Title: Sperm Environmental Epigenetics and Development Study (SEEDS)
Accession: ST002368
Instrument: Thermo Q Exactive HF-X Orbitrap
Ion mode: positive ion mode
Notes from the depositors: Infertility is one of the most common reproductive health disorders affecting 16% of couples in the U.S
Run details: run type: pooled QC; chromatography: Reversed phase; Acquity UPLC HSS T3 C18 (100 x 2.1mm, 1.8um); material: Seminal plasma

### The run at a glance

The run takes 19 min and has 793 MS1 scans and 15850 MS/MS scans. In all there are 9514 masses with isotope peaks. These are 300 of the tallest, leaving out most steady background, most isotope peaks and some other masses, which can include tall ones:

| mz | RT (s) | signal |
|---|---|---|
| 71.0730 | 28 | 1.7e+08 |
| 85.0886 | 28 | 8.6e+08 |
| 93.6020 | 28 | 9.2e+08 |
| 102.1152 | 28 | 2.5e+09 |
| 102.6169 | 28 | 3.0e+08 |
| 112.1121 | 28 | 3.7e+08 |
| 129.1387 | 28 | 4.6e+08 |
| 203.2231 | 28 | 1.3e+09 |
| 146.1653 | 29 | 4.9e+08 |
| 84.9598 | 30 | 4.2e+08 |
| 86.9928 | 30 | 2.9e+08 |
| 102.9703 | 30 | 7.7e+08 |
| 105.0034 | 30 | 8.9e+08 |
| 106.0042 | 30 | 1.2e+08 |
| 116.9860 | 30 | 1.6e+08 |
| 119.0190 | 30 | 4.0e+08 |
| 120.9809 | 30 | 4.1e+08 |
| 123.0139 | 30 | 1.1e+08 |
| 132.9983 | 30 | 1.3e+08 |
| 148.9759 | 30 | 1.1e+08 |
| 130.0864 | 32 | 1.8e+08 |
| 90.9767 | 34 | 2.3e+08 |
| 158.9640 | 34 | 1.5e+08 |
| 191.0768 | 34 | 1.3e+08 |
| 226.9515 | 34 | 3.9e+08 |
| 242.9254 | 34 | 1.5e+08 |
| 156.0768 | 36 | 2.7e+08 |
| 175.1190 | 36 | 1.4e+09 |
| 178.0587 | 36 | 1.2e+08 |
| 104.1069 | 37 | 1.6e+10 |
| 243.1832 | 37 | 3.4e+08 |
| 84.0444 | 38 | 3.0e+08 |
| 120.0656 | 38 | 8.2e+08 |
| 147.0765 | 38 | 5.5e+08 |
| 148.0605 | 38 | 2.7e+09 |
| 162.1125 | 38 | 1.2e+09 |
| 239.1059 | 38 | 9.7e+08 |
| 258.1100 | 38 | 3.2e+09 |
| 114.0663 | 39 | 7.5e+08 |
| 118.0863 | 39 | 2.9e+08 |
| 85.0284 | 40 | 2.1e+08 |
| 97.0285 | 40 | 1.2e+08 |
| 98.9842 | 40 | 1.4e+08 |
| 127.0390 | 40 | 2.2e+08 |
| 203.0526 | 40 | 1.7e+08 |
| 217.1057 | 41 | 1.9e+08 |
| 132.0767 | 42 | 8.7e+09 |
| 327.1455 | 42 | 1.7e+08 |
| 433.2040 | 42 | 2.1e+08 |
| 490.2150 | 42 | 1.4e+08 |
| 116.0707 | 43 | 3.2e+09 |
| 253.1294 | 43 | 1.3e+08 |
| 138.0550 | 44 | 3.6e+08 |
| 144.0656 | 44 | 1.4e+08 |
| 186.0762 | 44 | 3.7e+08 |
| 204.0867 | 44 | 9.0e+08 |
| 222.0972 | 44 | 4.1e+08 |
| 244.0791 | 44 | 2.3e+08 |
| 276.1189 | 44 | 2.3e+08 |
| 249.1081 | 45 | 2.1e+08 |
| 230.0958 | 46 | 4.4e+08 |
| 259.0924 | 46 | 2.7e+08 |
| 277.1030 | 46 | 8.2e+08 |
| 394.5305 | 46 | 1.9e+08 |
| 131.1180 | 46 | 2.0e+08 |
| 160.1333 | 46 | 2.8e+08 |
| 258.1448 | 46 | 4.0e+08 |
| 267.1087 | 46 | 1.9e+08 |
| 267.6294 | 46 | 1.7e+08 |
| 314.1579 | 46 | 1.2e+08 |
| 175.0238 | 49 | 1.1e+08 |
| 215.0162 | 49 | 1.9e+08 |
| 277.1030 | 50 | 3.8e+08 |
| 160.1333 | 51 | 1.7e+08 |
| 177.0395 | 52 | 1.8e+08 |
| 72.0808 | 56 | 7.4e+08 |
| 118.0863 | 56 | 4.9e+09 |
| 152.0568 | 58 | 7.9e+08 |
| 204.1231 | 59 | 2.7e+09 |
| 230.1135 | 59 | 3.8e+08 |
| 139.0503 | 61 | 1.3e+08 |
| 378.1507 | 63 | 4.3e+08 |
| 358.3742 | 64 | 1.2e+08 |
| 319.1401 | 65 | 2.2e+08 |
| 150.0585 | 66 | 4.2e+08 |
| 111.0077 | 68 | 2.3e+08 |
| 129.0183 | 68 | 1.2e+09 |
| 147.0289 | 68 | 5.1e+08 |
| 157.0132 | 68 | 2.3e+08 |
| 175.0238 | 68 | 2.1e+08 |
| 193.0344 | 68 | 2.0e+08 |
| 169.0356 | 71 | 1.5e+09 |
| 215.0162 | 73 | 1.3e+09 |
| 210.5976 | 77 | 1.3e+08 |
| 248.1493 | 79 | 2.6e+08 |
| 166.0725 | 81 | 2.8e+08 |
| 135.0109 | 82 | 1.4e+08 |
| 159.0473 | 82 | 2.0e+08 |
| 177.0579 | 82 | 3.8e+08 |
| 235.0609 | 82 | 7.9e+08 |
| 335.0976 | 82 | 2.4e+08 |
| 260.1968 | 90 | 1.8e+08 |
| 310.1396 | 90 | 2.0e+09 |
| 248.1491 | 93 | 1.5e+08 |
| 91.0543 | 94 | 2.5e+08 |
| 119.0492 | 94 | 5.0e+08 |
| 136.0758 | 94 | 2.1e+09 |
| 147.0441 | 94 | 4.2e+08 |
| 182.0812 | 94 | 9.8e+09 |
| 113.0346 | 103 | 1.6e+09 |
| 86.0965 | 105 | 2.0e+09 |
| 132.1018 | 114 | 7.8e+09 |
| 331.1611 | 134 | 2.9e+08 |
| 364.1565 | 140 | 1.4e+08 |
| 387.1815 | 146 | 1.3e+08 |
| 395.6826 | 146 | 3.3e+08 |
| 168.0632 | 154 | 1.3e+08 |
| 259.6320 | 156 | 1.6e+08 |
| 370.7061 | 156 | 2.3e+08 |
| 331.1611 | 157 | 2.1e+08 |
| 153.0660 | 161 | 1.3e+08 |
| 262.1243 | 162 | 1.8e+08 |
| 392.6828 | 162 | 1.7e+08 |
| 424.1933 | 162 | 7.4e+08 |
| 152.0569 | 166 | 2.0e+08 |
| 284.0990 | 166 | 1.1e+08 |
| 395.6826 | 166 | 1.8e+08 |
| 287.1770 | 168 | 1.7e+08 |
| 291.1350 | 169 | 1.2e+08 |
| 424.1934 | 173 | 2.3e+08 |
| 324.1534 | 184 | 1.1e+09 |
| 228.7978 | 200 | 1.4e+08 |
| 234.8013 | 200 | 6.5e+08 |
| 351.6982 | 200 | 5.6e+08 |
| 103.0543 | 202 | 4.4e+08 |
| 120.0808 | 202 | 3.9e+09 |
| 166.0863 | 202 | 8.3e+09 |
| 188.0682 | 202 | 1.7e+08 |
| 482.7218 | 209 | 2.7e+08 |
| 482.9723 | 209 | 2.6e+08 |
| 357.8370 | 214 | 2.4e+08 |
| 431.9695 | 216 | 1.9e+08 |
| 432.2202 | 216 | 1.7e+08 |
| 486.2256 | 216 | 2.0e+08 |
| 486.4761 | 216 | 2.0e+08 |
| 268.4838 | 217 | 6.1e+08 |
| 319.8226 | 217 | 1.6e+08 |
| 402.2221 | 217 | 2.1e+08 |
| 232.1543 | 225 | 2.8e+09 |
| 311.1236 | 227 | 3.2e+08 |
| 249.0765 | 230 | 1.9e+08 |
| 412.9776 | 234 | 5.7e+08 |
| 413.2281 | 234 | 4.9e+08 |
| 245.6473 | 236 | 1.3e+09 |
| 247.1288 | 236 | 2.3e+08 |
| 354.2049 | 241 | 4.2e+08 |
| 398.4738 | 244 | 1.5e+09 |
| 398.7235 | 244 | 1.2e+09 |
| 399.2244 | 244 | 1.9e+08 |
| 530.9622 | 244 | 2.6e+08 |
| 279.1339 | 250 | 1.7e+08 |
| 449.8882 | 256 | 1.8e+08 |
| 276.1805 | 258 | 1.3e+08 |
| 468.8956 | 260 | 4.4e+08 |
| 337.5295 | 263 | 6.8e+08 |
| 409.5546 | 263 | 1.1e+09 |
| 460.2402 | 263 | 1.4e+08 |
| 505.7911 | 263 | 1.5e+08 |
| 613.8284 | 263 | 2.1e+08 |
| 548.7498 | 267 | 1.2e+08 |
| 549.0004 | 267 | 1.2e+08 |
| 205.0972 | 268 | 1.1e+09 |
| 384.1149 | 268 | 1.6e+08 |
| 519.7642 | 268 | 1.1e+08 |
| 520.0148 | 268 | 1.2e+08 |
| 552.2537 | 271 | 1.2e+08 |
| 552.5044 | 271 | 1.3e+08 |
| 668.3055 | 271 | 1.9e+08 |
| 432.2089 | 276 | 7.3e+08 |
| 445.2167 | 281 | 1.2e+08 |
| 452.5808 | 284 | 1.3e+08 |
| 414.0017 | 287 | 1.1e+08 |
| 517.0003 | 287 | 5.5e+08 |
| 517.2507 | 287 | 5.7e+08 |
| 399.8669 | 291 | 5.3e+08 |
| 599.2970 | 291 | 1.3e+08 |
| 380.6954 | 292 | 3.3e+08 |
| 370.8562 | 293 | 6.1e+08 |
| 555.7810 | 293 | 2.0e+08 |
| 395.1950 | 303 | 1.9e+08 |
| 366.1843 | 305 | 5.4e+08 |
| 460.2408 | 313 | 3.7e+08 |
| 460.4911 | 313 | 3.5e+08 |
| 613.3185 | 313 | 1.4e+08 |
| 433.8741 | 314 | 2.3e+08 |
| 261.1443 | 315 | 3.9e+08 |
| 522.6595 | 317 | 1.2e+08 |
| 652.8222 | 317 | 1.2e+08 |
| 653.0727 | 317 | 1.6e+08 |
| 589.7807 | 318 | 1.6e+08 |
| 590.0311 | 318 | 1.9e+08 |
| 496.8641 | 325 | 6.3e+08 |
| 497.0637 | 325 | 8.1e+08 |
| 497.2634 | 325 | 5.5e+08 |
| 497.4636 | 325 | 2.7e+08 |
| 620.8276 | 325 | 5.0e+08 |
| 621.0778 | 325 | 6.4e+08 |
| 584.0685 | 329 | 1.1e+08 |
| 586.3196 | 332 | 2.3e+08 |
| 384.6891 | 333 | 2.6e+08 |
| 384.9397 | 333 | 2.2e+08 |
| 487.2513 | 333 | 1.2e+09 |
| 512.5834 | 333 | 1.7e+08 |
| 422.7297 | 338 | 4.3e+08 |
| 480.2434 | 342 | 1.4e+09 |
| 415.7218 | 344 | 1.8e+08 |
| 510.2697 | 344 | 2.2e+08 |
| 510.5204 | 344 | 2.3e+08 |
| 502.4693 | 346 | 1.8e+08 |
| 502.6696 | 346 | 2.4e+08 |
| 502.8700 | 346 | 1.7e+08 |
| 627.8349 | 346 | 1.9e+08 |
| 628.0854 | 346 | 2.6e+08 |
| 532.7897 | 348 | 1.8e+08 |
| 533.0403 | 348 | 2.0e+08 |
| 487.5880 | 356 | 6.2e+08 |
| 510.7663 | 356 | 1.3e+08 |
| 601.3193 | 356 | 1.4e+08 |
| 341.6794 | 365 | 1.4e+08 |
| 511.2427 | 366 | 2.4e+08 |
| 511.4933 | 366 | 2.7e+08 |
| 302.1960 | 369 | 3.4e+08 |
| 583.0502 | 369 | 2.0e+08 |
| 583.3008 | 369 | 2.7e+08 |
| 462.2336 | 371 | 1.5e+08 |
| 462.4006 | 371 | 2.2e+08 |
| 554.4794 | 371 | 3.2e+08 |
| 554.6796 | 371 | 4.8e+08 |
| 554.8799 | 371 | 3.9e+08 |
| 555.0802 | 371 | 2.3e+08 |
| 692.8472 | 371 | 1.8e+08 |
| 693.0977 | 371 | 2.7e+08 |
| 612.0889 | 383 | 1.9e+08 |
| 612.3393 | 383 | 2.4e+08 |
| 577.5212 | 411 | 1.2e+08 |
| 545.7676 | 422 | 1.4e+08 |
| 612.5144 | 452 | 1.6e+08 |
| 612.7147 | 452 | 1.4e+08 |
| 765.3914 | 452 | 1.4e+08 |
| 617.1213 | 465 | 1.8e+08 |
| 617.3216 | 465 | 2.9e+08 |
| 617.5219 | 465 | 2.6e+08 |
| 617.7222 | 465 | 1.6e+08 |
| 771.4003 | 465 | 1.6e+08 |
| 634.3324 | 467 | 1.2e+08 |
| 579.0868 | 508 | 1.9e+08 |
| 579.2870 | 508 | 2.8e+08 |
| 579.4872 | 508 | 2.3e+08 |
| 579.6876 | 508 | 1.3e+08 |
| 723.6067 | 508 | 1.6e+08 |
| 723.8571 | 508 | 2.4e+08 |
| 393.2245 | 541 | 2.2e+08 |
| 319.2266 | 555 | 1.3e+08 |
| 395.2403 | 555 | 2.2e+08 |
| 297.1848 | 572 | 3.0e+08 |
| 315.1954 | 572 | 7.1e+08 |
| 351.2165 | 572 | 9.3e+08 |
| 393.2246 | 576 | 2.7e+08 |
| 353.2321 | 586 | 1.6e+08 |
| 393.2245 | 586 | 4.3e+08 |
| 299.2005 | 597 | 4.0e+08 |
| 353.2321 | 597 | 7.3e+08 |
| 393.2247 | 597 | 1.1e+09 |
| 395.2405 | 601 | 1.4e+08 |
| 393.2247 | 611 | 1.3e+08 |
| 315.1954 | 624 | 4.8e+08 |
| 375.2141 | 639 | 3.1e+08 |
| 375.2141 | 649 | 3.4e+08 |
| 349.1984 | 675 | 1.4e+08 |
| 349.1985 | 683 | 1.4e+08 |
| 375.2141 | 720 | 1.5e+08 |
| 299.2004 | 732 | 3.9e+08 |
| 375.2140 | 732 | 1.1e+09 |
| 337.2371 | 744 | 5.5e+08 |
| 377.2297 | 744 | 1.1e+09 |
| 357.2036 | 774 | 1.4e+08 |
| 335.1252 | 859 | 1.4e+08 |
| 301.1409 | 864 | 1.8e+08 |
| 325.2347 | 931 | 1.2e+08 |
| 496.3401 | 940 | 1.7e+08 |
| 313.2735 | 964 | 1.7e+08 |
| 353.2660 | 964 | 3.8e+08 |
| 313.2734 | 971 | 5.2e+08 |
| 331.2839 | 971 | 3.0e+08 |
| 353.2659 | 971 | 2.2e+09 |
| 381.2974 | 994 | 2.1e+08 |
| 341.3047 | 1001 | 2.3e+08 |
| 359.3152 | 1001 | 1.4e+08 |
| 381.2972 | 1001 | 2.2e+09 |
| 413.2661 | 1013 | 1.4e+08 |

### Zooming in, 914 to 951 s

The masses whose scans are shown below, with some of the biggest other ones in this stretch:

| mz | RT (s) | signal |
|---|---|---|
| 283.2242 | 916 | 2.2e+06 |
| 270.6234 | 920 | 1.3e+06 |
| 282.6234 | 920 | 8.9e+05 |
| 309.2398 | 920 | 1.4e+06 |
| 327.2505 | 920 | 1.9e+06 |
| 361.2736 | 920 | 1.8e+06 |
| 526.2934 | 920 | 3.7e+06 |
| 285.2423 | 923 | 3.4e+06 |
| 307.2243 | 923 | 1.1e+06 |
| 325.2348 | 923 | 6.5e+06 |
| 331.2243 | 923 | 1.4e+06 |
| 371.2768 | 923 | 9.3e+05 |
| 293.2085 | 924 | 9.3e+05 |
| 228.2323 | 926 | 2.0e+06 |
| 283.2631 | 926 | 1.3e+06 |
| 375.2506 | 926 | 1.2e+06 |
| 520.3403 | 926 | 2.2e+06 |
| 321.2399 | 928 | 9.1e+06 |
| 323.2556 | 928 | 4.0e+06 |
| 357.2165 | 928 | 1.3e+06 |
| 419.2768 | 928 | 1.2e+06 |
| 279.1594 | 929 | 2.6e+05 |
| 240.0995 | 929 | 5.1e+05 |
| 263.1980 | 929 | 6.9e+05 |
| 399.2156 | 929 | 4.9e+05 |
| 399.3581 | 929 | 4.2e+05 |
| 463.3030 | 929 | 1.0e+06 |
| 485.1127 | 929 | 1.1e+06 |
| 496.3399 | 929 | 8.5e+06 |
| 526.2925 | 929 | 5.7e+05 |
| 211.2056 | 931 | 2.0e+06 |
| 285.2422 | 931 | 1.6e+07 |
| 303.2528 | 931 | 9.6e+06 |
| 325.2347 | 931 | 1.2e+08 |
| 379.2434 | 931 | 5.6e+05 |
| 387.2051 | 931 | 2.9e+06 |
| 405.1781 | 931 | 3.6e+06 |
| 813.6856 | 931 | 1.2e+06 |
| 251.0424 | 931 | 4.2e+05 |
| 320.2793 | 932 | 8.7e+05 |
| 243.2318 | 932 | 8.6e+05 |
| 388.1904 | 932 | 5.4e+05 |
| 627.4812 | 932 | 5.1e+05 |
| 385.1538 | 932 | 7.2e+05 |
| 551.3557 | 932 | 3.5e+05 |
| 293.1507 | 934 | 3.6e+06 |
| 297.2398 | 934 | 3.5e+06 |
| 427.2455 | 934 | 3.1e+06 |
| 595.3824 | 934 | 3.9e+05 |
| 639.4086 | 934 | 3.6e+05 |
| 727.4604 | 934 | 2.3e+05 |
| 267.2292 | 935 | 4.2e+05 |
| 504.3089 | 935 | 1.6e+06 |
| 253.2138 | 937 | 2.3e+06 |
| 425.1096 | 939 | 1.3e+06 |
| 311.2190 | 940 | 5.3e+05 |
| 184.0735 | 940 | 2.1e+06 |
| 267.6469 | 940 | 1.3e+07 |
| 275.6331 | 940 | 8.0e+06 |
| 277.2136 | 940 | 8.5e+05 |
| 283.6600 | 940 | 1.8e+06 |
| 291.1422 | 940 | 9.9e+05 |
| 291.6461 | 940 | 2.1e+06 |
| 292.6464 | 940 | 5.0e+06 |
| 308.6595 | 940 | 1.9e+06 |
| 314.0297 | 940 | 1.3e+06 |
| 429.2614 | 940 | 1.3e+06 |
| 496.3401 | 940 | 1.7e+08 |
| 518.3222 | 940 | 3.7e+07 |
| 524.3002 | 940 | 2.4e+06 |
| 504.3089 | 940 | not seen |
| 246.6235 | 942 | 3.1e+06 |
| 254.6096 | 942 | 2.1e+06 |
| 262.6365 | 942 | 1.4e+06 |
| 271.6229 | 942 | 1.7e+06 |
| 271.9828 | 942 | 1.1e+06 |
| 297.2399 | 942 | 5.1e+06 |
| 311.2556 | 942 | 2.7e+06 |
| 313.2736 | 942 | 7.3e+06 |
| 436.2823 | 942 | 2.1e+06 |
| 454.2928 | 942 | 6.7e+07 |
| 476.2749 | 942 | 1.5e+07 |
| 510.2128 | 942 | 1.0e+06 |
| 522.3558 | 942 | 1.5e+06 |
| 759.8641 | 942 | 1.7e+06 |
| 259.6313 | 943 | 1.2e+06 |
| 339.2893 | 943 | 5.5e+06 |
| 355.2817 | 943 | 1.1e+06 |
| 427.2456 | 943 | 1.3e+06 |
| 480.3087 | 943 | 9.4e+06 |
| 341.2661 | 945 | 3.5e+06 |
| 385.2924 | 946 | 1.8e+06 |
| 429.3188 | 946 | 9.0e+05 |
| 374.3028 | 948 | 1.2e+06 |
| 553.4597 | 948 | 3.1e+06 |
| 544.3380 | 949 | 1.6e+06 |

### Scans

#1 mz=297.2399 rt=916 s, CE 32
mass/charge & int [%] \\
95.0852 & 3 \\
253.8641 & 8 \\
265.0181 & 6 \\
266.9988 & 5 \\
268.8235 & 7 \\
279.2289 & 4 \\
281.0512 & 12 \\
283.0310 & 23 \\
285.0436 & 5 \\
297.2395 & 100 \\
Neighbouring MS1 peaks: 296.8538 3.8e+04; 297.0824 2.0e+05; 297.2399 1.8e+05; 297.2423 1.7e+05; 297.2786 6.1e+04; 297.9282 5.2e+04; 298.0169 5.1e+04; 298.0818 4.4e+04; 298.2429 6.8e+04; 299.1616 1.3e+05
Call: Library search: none. No confident formula. By mass alone: 95.0852 C7H11+. The spectrum may be mixed.

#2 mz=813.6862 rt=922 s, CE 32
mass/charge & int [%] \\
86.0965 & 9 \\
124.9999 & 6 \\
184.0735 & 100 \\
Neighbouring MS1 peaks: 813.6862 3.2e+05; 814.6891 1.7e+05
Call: [M+H]+ of SM 42:2;O2, C47H93N2O6P (rule-based lipid annotation).
Annotated peaks:
184.0735: C5H15NO4P+
124.9999: C2H6O4P+
86.0965: C5H12N+

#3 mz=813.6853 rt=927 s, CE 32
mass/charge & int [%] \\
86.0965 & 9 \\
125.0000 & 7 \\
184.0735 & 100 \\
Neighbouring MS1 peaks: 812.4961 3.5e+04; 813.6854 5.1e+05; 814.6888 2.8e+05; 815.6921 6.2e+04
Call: SM 42:2;O2, C47H93N2O6P, [M+H]+; sphingomyelin by its class-specific fragments.
Annotated peaks:
184.0735: C5H15NO4P+
125.0000: C2H6O4P+
86.0965: C5H12N+

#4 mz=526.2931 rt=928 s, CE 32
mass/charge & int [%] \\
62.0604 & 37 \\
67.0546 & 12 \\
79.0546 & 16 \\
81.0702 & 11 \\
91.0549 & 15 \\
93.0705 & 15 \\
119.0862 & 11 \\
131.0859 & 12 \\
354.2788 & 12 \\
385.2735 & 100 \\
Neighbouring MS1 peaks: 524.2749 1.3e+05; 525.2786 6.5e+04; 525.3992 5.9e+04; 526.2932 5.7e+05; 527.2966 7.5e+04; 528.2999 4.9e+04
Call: Composition C27H45NO7P+; not identified further.
Annotated peaks:
385.2735: C25H37O3+
354.2788: C24H36NO+
131.0859: C10H11+
119.0862: C9H11+
93.0705: C7H9+
91.0549: C7H7+
81.0702: C6H9+
79.0546: C6H7+
67.0546: C5H7+
62.0604: C2H8NO+

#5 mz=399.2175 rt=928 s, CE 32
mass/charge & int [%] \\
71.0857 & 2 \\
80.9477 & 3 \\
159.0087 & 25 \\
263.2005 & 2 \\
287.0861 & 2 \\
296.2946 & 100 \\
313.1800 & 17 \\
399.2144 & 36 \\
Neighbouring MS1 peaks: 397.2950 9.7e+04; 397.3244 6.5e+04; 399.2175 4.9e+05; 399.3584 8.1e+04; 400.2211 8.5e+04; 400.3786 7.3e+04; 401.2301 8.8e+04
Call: Tentative composition C19H36NaO5S+. This scan alone may not settle the call. Much of the strong signal is not assigned to this ion.

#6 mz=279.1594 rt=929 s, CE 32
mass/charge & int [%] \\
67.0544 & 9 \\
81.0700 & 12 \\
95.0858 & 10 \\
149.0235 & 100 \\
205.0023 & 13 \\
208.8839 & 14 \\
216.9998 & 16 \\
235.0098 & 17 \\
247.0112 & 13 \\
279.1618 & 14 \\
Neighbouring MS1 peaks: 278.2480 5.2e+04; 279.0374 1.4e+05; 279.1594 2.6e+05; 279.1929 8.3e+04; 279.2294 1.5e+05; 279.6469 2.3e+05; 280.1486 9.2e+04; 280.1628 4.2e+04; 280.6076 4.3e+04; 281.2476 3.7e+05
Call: Composition C16H23O4+; not identified further.
Chance of each structure for C16H22O4 [M+H]+:
Dibutyl phthalate, CCCCOC(=O)c1ccccc1C(=O)OCCCC 0.10
Diisobutyl phthalate, CC(C)COC(=O)c1ccccc1C(=O)OCC(C)C 0.04
not listed 0.86
Annotated peaks:
279.1618: precursor
149.0235: C8H5O3+
95.0858: C7H11+
81.0700: C6H9+
67.0544: C5H7+

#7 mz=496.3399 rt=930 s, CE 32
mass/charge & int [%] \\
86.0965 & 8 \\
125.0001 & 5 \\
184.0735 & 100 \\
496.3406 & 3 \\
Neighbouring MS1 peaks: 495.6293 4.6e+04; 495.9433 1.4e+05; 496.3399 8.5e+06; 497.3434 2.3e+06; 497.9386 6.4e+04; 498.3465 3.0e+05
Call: Composition C24H51NO7P+; not identified further. Likely class: Glycerophospholipids.
Annotated peaks:
496.3406: precursor
184.0735: C5H15NO4P+
125.0001: C2H6O4P+
86.0965: C5H12N+

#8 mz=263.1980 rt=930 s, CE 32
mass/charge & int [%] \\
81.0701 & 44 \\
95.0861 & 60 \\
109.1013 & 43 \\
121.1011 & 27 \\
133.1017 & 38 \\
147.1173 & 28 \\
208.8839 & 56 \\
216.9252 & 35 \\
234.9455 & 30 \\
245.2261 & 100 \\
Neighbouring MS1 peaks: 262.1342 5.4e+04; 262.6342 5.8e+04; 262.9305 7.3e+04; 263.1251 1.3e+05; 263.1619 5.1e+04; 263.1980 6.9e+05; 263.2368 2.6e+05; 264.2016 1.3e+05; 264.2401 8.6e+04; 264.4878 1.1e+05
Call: Tentative composition C13H23N6+. The call may need more than this one scan.
Chance of each structure for C13H22N6 [M+H]+:
CC(C)(C)Nc1nc(NC2CC2)nc(NC2CC2)n1 (in silico) 0.11
not listed 0.89
Annotated peaks:
121.1011: C9H13+
109.1013: C8H13+
95.0861: C7H11+
81.0701: C6H9+

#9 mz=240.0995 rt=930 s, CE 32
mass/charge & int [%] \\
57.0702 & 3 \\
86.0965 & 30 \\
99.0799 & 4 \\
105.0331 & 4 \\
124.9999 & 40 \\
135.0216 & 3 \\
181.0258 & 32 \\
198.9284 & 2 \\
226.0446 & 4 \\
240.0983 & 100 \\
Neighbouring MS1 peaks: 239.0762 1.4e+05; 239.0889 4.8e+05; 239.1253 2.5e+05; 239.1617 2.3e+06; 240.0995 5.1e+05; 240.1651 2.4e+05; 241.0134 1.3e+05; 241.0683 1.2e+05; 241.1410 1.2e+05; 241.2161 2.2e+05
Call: Composition C8H19NO5P+; not identified further.
Annotated peaks:
240.0983: precursor
181.0258: C5H10O5P+ (C3H9N lost)
135.0216: C4H8O3P+
124.9999: C2H6O4P+
105.0331: C7H5O+
99.0799: C6H11O+
86.0965: C5H12N+
57.0702: C4H9+

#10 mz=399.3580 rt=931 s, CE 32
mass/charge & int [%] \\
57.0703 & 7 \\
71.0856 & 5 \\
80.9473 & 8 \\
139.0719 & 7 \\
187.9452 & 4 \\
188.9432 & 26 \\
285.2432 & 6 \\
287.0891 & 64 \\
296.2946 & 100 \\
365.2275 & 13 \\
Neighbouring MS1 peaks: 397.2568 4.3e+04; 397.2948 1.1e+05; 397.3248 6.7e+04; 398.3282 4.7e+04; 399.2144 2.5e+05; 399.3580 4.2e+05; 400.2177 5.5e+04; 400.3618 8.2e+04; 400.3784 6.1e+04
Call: Tentatively pendecamaine, CCCCCCCCCCCCCCCC(=O)NCCC[N+](C)(C)CC(=O)[O-] or a related isomer (C23H46N2O3, [M+H]+).

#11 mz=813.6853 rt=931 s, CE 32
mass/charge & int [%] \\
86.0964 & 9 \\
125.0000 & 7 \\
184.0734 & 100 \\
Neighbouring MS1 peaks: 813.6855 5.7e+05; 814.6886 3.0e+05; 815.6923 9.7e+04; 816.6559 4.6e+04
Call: sphingomyelin; SM 42:2;O2; C47H93N2O6P; [M+H]+.
Annotated peaks:
184.0734: C5H15NO4P+
125.0000: C2H6O4P+
86.0964: C5H12N+

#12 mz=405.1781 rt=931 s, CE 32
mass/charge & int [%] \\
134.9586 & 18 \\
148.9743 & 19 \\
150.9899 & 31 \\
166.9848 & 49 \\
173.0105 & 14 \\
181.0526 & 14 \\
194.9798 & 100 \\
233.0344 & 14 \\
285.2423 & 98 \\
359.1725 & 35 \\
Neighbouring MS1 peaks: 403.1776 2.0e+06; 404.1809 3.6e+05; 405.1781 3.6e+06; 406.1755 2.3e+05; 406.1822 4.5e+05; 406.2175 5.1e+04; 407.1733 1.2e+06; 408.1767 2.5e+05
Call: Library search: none. No confident formula. Precursor loses CH2O2 to 359.1725.

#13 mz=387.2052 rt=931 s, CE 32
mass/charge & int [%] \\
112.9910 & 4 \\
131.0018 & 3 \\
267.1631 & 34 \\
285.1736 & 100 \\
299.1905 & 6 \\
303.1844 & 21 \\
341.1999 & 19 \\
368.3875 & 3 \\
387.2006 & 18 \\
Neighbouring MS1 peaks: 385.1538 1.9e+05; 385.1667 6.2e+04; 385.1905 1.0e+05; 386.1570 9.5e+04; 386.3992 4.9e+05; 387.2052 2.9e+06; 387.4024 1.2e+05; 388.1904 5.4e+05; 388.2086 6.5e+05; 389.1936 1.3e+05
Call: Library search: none. Ranked ion formulas (unconfirmed): C17H31N4O4S+ 0.14. Precursor loses CH2O2 to 341.1999.

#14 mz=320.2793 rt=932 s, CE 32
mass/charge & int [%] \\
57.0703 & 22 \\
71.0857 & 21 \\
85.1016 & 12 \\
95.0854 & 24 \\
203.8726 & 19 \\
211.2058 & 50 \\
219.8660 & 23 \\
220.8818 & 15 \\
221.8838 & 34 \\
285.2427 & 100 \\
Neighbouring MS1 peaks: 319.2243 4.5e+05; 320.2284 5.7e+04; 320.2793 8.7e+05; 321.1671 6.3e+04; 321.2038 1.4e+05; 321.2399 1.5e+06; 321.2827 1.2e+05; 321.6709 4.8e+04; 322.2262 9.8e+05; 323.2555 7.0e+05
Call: Probably MG 14:0, C17H34O4, as [M+NH4]+.
Annotated peaks:
285.2427: C17H33O3+ (H2O + NH3 lost)
211.2058: C14H27O+
95.0854: C7H11+
85.1016: C6H13+
71.0857: C5H11+
57.0703: C4H9+

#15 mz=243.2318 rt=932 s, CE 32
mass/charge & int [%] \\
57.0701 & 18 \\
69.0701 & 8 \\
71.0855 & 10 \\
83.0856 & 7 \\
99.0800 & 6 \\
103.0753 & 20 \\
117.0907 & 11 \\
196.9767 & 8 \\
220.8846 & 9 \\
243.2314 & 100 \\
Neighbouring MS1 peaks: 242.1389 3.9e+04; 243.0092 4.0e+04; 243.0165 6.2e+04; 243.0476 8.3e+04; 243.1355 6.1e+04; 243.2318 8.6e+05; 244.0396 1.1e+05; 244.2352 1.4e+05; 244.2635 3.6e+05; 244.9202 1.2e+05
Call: C15H31O2+; most likely C15H30O2 as [M+H]+. No structure assigned.
Chance of each structure for C15H30O2 [M+H]+:
Pentadecanoic acid, CCCCCCCCCCCCCCC(=O)O 0.12
Methyl tetradecanoate, CCCCCCCCCCCCCC(=O)OC 0.04
not listed 0.84
Annotated peaks:
243.2314: precursor
117.0907: C6H13O2+
103.0753: C5H11O2+
99.0800: C6H11O+
83.0856: C6H11+
71.0855: C5H11+
69.0701: C5H9+
57.0701: C4H9+

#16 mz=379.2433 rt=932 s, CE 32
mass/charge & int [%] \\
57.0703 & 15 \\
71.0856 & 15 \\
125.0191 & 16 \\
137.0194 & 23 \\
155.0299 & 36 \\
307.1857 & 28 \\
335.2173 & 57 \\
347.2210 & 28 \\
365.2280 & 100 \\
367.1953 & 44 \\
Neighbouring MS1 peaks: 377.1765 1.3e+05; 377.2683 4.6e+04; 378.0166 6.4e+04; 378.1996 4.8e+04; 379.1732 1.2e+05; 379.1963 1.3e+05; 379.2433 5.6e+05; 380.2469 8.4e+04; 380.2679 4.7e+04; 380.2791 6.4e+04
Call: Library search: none. No confident formula. By mass alone: 71.0856 C5H11+, 57.0703 C4H9+.

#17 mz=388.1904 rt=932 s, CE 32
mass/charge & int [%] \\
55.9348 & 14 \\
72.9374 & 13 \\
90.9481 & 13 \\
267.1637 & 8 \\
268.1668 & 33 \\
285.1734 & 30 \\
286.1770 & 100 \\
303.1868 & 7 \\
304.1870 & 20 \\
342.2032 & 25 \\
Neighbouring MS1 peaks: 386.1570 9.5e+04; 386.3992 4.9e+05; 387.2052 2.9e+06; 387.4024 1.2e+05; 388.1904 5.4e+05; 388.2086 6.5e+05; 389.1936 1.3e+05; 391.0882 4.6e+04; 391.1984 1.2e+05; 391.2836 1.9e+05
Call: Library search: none. Ranked ion formulas (unconfirmed): C17H30N3O5S+ 0.10. The spectrum may be mixed.

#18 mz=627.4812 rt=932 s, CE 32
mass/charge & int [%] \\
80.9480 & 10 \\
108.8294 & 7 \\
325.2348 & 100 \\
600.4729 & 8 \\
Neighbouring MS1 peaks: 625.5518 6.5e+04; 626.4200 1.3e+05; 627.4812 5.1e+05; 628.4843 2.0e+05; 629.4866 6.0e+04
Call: Probably MG 14:0, C17H34O4, as [2M+Na]+. This ion alone may not settle the call.
Annotated peaks:
325.2348: C17H34NaO4+

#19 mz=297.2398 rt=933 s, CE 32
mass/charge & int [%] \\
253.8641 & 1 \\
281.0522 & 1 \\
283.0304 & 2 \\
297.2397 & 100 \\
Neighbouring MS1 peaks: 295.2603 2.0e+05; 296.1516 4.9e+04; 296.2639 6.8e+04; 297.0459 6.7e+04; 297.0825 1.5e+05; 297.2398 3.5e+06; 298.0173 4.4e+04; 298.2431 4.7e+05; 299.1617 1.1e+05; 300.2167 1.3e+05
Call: Likely siloxane background ion. This scan alone may not settle the call.

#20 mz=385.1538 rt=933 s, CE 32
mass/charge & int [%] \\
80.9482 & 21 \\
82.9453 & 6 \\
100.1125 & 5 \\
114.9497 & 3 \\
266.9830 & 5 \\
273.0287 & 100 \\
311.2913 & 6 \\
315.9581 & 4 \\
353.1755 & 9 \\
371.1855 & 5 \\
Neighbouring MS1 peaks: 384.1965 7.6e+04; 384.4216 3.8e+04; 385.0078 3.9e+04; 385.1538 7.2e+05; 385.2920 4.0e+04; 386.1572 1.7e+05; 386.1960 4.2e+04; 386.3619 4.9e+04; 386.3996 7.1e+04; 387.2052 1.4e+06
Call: Likely 2-Ethylhexyl diphenyl phosphate, CCCCC(CC)COP(=O)(Oc1ccccc1)Oc1ccccc1 (C20H27O4P, [M+Na]+).
Chance of each structure for C20H27O4P [M+Na]+:
2-Ethylhexyl diphenyl phosphate, CCCCC(CC)COP(=O)(Oc1ccccc1)Oc1ccccc1 0.86
not listed 0.14
Annotated peaks:
273.0287: C12H11NaO4P+

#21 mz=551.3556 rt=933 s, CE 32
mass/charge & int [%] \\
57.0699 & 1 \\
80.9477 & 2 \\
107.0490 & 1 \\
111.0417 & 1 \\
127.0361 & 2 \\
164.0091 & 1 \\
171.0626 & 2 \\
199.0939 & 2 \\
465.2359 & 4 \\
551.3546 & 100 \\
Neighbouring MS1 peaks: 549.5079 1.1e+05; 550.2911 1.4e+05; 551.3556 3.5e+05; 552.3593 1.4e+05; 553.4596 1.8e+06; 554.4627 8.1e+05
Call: C29H52NaO8+; most likely C29H52O8 as [M+Na]+. No structure assigned. Likely class: Benzene and substituted derivatives. This scan alone may not settle the call.
Chance of each structure for C29H52O8 [M+Na]+:
CCCCCCC(C)(C)c1ccc(OCCOCCOCCOCCOCCOCCOCCO)cc1 0.44
CCC(C)(C)CC(C)(C)c1ccc(OCCOCCOCCOCCOCCOCCOCCO)cc1 (in silico) 0.03
not listed 0.53
Annotated peaks:
551.3546: precursor
199.0939: C8H16NaO4+
171.0626: C6H12NaO4+
164.0091: C6H5NaO4+•
127.0361: C4H8NaO3+
111.0417: C4H8NaO2+
107.0490: C7H7O+
57.0699: C4H9+

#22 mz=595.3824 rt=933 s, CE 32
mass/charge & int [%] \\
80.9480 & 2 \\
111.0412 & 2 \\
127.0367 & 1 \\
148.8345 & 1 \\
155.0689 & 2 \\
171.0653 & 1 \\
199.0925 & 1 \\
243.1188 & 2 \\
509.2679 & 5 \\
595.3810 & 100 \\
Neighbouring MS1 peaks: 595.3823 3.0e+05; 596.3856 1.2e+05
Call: Tentative composition C33H55O9+. This scan alone may not settle the call.

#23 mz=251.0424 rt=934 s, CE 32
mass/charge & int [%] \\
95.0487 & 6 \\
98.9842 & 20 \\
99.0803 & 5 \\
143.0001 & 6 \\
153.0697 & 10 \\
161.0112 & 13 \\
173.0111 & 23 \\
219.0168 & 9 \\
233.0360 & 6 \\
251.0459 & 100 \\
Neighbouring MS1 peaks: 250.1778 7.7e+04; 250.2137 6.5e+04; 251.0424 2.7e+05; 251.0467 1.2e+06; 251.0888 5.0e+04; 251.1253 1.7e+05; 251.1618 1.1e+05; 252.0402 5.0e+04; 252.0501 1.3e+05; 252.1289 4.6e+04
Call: Likely metal adduct ion. The spectrum may be mixed.

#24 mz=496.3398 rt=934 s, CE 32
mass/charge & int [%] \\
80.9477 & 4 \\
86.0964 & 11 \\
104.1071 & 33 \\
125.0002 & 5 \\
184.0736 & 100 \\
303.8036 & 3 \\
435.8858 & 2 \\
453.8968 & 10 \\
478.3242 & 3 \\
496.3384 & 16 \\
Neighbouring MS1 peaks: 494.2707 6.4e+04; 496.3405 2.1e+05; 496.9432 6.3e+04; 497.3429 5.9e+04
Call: lysophosphatidylcholine; LPC 16:0; C24H50NO7P; [M+H]+.
Annotated peaks:
496.3384: precursor
184.0736: C5H15NO4P+
125.0002: C2H6O4P+
104.1071: C5H14NO+
86.0964: C5H12N+

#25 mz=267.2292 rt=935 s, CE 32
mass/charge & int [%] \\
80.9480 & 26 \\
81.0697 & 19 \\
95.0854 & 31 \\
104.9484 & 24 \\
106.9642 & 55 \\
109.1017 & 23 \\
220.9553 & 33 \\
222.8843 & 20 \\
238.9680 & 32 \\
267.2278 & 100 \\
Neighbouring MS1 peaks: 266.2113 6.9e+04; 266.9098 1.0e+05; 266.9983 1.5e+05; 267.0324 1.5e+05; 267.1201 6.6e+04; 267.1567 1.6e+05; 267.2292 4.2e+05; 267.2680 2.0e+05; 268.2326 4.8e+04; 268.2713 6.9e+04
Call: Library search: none. No confident formula. The spectrum may be mixed.

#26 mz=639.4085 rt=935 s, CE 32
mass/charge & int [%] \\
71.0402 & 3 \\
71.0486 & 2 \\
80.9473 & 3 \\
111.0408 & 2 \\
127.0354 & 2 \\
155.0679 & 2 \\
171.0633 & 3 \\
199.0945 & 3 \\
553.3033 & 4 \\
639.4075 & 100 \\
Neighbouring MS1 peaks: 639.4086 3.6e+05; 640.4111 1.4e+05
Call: Tentative composition C33H60NaO10+. This scan alone may not settle the call.

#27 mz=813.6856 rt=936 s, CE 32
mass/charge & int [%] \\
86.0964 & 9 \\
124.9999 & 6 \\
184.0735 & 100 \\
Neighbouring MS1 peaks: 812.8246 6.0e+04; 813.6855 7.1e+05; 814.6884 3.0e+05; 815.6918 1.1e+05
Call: SM 42:2;O2, C47H93N2O6P, [M+H]+; sphingomyelin by its class-specific fragments.
Annotated peaks:
184.0735: C5H15NO4P+
124.9999: C2H6O4P+
86.0964: C5H12N+

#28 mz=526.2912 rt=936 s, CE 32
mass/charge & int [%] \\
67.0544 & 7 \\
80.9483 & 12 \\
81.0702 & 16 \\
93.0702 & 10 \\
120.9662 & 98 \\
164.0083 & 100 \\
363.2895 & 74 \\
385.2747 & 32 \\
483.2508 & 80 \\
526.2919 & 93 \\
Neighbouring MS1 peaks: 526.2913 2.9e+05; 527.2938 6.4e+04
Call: C25H46NNaO7P+; most likely C25H46NO7P as [M+Na]+. No structure assigned. Likely class: Glycerophospholipids.
Annotated peaks:
526.2919: precursor
363.2895: C23H39O3+
164.0083: C2H8NNaO4P+
93.0702: C7H9+
81.0702: C6H9+
67.0544: C5H7+

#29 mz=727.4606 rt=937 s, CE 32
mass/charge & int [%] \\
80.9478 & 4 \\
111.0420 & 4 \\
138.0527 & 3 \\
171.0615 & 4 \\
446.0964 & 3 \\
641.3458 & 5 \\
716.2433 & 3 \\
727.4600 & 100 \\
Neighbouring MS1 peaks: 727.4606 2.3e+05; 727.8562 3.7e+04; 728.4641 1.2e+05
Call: Tentative composition C37H68NaO12+. This scan alone may not settle the call.

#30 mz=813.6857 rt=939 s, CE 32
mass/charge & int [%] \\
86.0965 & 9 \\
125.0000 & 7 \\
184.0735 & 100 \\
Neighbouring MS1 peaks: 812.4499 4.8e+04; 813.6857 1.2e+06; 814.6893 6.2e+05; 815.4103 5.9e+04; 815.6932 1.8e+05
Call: Fragments are those of a sphingomyelin. Mass fits SM 42:2;O2, C47H93N2O6P, as [M+H]+.
Annotated peaks:
184.0735: C5H15NO4P+
125.0000: C2H6O4P+
86.0965: C5H12N+

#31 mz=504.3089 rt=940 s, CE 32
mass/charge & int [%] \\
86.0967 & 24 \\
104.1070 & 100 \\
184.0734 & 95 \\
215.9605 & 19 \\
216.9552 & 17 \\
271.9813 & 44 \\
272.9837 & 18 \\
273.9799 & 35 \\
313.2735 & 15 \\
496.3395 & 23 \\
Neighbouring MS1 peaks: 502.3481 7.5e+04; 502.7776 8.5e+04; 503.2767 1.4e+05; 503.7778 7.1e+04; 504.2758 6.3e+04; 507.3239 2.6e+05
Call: Tentative composition C25H47NO7P+.
Annotated peaks:
313.2735: C19H37O3+
184.0734: C5H15NO4P+
104.1070: C5H14NO+
86.0967: C5H12N+

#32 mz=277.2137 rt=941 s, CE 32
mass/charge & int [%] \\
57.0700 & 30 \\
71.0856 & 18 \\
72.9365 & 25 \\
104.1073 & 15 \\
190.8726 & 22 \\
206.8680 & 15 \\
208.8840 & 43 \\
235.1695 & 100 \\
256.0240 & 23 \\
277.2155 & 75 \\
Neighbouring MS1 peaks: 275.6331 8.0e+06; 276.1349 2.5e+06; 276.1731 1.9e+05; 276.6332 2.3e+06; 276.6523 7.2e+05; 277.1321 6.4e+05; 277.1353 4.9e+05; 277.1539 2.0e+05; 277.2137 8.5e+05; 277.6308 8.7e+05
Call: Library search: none. No confident formula. By mass alone: 104.1073 C5H14NO+, 71.0856 C5H11+, 57.0700 C4H9+. The spectrum may be mixed.

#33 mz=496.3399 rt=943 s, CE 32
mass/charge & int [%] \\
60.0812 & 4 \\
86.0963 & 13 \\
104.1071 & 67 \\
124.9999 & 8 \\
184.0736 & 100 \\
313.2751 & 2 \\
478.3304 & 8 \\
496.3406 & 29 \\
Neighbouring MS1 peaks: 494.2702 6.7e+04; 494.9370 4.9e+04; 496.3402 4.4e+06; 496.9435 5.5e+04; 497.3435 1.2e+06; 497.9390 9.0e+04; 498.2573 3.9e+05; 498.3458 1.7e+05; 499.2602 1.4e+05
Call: [M+H]+ of LPC 16:0, C24H50NO7P (rule-based lipid annotation). Branching and the place of the chain on the backbone are not determined.
Annotated peaks:
496.3406: precursor
478.3304: C24H49NO6P+ (H2O lost)
184.0736: C5H15NO4P+
124.9999: C2H6O4P+
104.1071: C5H14NO+
86.0963: C5H12N+

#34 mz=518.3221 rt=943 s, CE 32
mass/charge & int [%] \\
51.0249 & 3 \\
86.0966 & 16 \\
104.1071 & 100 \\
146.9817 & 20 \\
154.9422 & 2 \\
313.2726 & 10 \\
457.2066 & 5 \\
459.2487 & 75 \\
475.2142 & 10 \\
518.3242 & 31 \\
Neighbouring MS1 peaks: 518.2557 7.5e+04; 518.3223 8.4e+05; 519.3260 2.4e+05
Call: Appears at about the same time as scan 33, and together they fit one molecule, C24H50NO7P, as [M+H]+ there and [M+Na]+ here. Lipid LPC 16:0 (C24H50NO7P, [M+Na]+), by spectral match. Branching and the place of the chain on the backbone are not determined.
Annotated peaks:
518.3242: precursor
459.2487: C21H41NaO7P+ (C3H9N lost)
146.9817: C2H5NaO4P+
104.1071: C5H14NO+
86.0966: C5H12N+

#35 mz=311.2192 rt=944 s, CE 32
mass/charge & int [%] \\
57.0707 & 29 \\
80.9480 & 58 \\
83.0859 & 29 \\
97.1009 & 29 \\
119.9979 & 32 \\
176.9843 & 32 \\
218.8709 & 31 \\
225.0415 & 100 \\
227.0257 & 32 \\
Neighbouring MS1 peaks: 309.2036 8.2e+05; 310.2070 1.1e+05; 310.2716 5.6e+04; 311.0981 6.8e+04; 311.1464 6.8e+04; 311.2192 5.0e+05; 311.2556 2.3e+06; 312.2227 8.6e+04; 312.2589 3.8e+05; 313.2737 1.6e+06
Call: Tentative composition C16H32NaO4+. This scan alone may not settle the call. The spectrum may be mixed.

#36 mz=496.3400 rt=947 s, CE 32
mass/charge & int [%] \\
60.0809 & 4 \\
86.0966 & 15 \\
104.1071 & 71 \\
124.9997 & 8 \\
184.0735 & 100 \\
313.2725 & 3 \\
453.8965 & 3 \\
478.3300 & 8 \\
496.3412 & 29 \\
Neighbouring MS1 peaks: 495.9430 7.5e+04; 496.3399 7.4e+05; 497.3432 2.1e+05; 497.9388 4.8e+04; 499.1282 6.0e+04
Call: lysophosphatidylcholine; LPC 16:0; C24H50NO7P; [M+H]+.
Annotated peaks:
496.3412: precursor
478.3300: C24H49NO6P+ (H2O lost)
184.0735: C5H15NO4P+
124.9997: C2H6O4P+
104.1071: C5H14NO+
86.0966: C5H12N+

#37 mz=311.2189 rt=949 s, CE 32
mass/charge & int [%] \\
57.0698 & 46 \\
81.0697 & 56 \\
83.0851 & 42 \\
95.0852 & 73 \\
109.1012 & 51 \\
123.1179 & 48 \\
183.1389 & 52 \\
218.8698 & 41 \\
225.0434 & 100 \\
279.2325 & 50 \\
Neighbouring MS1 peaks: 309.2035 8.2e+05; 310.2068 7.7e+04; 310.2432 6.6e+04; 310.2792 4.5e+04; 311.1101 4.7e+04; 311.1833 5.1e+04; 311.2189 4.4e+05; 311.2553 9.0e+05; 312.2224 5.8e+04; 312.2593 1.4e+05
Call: C16H32NaO4+; most likely C16H32O4 as [M+Na]+. No structure assigned. This scan alone may not settle the call. The spectrum may be mixed.
Annotated peaks:
183.1389: C11H19O2+
123.1179: C9H15+
109.1012: C8H13+
95.0852: C7H11+
83.0851: C6H11+
81.0697: C6H9+
57.0698: C4H9+

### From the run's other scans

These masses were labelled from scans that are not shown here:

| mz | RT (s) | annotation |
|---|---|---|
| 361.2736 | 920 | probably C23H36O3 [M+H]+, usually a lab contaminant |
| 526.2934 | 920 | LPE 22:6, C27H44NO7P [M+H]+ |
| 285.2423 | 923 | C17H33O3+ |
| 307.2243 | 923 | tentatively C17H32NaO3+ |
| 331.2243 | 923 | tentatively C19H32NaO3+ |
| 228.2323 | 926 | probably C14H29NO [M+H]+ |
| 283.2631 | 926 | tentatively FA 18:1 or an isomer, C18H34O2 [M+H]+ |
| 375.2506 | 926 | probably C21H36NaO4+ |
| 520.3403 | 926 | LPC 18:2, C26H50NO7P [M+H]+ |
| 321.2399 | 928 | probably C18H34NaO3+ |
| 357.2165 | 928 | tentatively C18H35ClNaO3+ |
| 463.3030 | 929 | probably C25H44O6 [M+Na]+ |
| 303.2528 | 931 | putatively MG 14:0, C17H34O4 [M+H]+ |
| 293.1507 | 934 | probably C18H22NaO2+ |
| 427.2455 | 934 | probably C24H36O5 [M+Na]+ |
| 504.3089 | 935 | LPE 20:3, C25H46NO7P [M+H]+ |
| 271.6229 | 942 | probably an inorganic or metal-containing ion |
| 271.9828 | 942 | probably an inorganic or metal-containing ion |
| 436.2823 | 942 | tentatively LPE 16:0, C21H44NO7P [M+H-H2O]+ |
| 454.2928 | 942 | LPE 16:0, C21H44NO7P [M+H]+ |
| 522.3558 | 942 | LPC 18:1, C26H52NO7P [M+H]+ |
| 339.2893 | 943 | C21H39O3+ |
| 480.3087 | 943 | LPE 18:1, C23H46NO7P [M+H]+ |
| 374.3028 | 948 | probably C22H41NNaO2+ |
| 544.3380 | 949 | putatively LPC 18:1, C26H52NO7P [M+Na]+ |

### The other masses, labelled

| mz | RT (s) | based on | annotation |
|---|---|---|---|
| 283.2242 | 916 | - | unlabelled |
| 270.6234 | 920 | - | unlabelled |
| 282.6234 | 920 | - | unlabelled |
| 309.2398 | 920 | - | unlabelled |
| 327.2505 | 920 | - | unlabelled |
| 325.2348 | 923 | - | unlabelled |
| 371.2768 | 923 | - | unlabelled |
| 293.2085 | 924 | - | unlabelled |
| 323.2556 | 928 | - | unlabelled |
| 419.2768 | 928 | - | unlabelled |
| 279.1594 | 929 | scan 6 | C16H23O4+ |
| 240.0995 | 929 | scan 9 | C8H19NO5P+ |
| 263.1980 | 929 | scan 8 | tentatively C13H23N6+ |
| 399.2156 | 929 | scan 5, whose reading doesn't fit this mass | unlabelled |
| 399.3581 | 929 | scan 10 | tentatively pendecamaine or an isomer, C23H46N2O3 [M+H]+, usually a lab contaminant |
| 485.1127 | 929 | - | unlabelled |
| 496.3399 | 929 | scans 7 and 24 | LPC 16:0, C24H50NO7P [M+H]+ |
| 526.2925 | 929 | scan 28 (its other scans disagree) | probably C25H46NO7P [M+Na]+ |
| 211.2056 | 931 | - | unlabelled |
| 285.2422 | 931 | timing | probably [M+H-H2O]+ of the molecule that gives 303.2528 (putatively MG 14:0) |
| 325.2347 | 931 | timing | probably [M+Na]+ of the molecule that gives 303.2528 (putatively MG 14:0) |
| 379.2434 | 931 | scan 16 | unlabelled |
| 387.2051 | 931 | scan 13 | unlabelled |
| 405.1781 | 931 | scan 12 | unlabelled |
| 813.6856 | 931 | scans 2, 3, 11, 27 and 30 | SM 42:2;O2, C47H93N2O6P [M+H]+ |
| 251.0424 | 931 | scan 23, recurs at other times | probably a metal adduct ion (perhaps background, or a peak's tail) |
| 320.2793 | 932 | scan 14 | likely MG 14:0, C17H34O4 [M+NH4]+ |
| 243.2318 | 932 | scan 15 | probably C15H30O2 [M+H]+ |
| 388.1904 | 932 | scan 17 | unlabelled |
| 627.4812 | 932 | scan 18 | likely MG 14:0, C17H34O4 [2M+Na]+ |
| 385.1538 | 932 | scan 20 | likely 2-Ethylhexyl diphenyl phosphate, C20H27O4P [M+Na]+, usually a lab contaminant |
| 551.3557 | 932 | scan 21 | probably C29H52O8 [M+Na]+ |
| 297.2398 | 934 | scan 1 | unlabelled |
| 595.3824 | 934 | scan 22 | tentatively C33H55O9+ |
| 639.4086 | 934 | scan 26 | tentatively C33H60NaO10+ |
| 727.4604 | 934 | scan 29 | tentatively C37H68NaO12+ |
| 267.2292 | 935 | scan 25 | unlabelled |
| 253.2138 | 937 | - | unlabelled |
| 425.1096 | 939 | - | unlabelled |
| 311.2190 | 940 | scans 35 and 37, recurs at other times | probably C16H32O4 [M+Na]+ (the spectrum may be mixed) (perhaps background, or a peak's tail) |
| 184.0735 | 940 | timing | probably an in-source fragment of the molecule that gives 496.3401 (LPC 16:0) |
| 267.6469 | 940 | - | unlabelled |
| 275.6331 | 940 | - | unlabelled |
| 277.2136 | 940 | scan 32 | unlabelled |
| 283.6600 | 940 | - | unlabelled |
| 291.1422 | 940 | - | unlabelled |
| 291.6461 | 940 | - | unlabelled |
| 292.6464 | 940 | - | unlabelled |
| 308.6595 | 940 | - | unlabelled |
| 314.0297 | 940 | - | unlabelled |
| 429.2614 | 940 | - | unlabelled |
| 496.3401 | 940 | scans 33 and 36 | LPC 16:0, C24H50NO7P [M+H]+ |
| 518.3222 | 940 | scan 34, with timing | probably [M+Na]+ of the molecule that gives 496.3401 (LPC 16:0) |
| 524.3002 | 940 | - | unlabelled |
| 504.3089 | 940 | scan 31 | tentatively C25H47NO7P+ (not in the survey scan, so doubtful) |
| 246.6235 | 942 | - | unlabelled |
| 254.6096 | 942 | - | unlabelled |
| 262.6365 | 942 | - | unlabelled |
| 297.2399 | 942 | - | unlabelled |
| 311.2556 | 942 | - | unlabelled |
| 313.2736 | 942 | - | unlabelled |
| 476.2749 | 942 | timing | probably [M+Na]+ of the molecule that gives 454.2928 (LPE 16:0) |
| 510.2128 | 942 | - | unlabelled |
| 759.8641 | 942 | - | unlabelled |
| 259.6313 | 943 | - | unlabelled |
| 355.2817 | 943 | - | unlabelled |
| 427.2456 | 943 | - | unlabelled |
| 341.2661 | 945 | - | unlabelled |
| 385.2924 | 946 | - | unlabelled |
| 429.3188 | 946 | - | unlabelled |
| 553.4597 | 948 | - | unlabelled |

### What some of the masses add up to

- At 931 s, 3 masses probably come from one molecule, putatively MG 14:0 (C17H34O4): 303.2528 [M+H]+, 325.2347 [M+Na]+ and 285.2422 [M+H-H2O]+.
- At 940 s, 3 masses probably come from one molecule, LPC 16:0 (C24H50NO7P): 496.3401 [M+H]+, 518.3222 [M+Na]+ and 184.0735 fragment.
- At 942 s, 2 masses probably come from one molecule, LPE 16:0 (C21H44NO7P): 454.2928 [M+H]+ and 476.2749 [M+Na]+.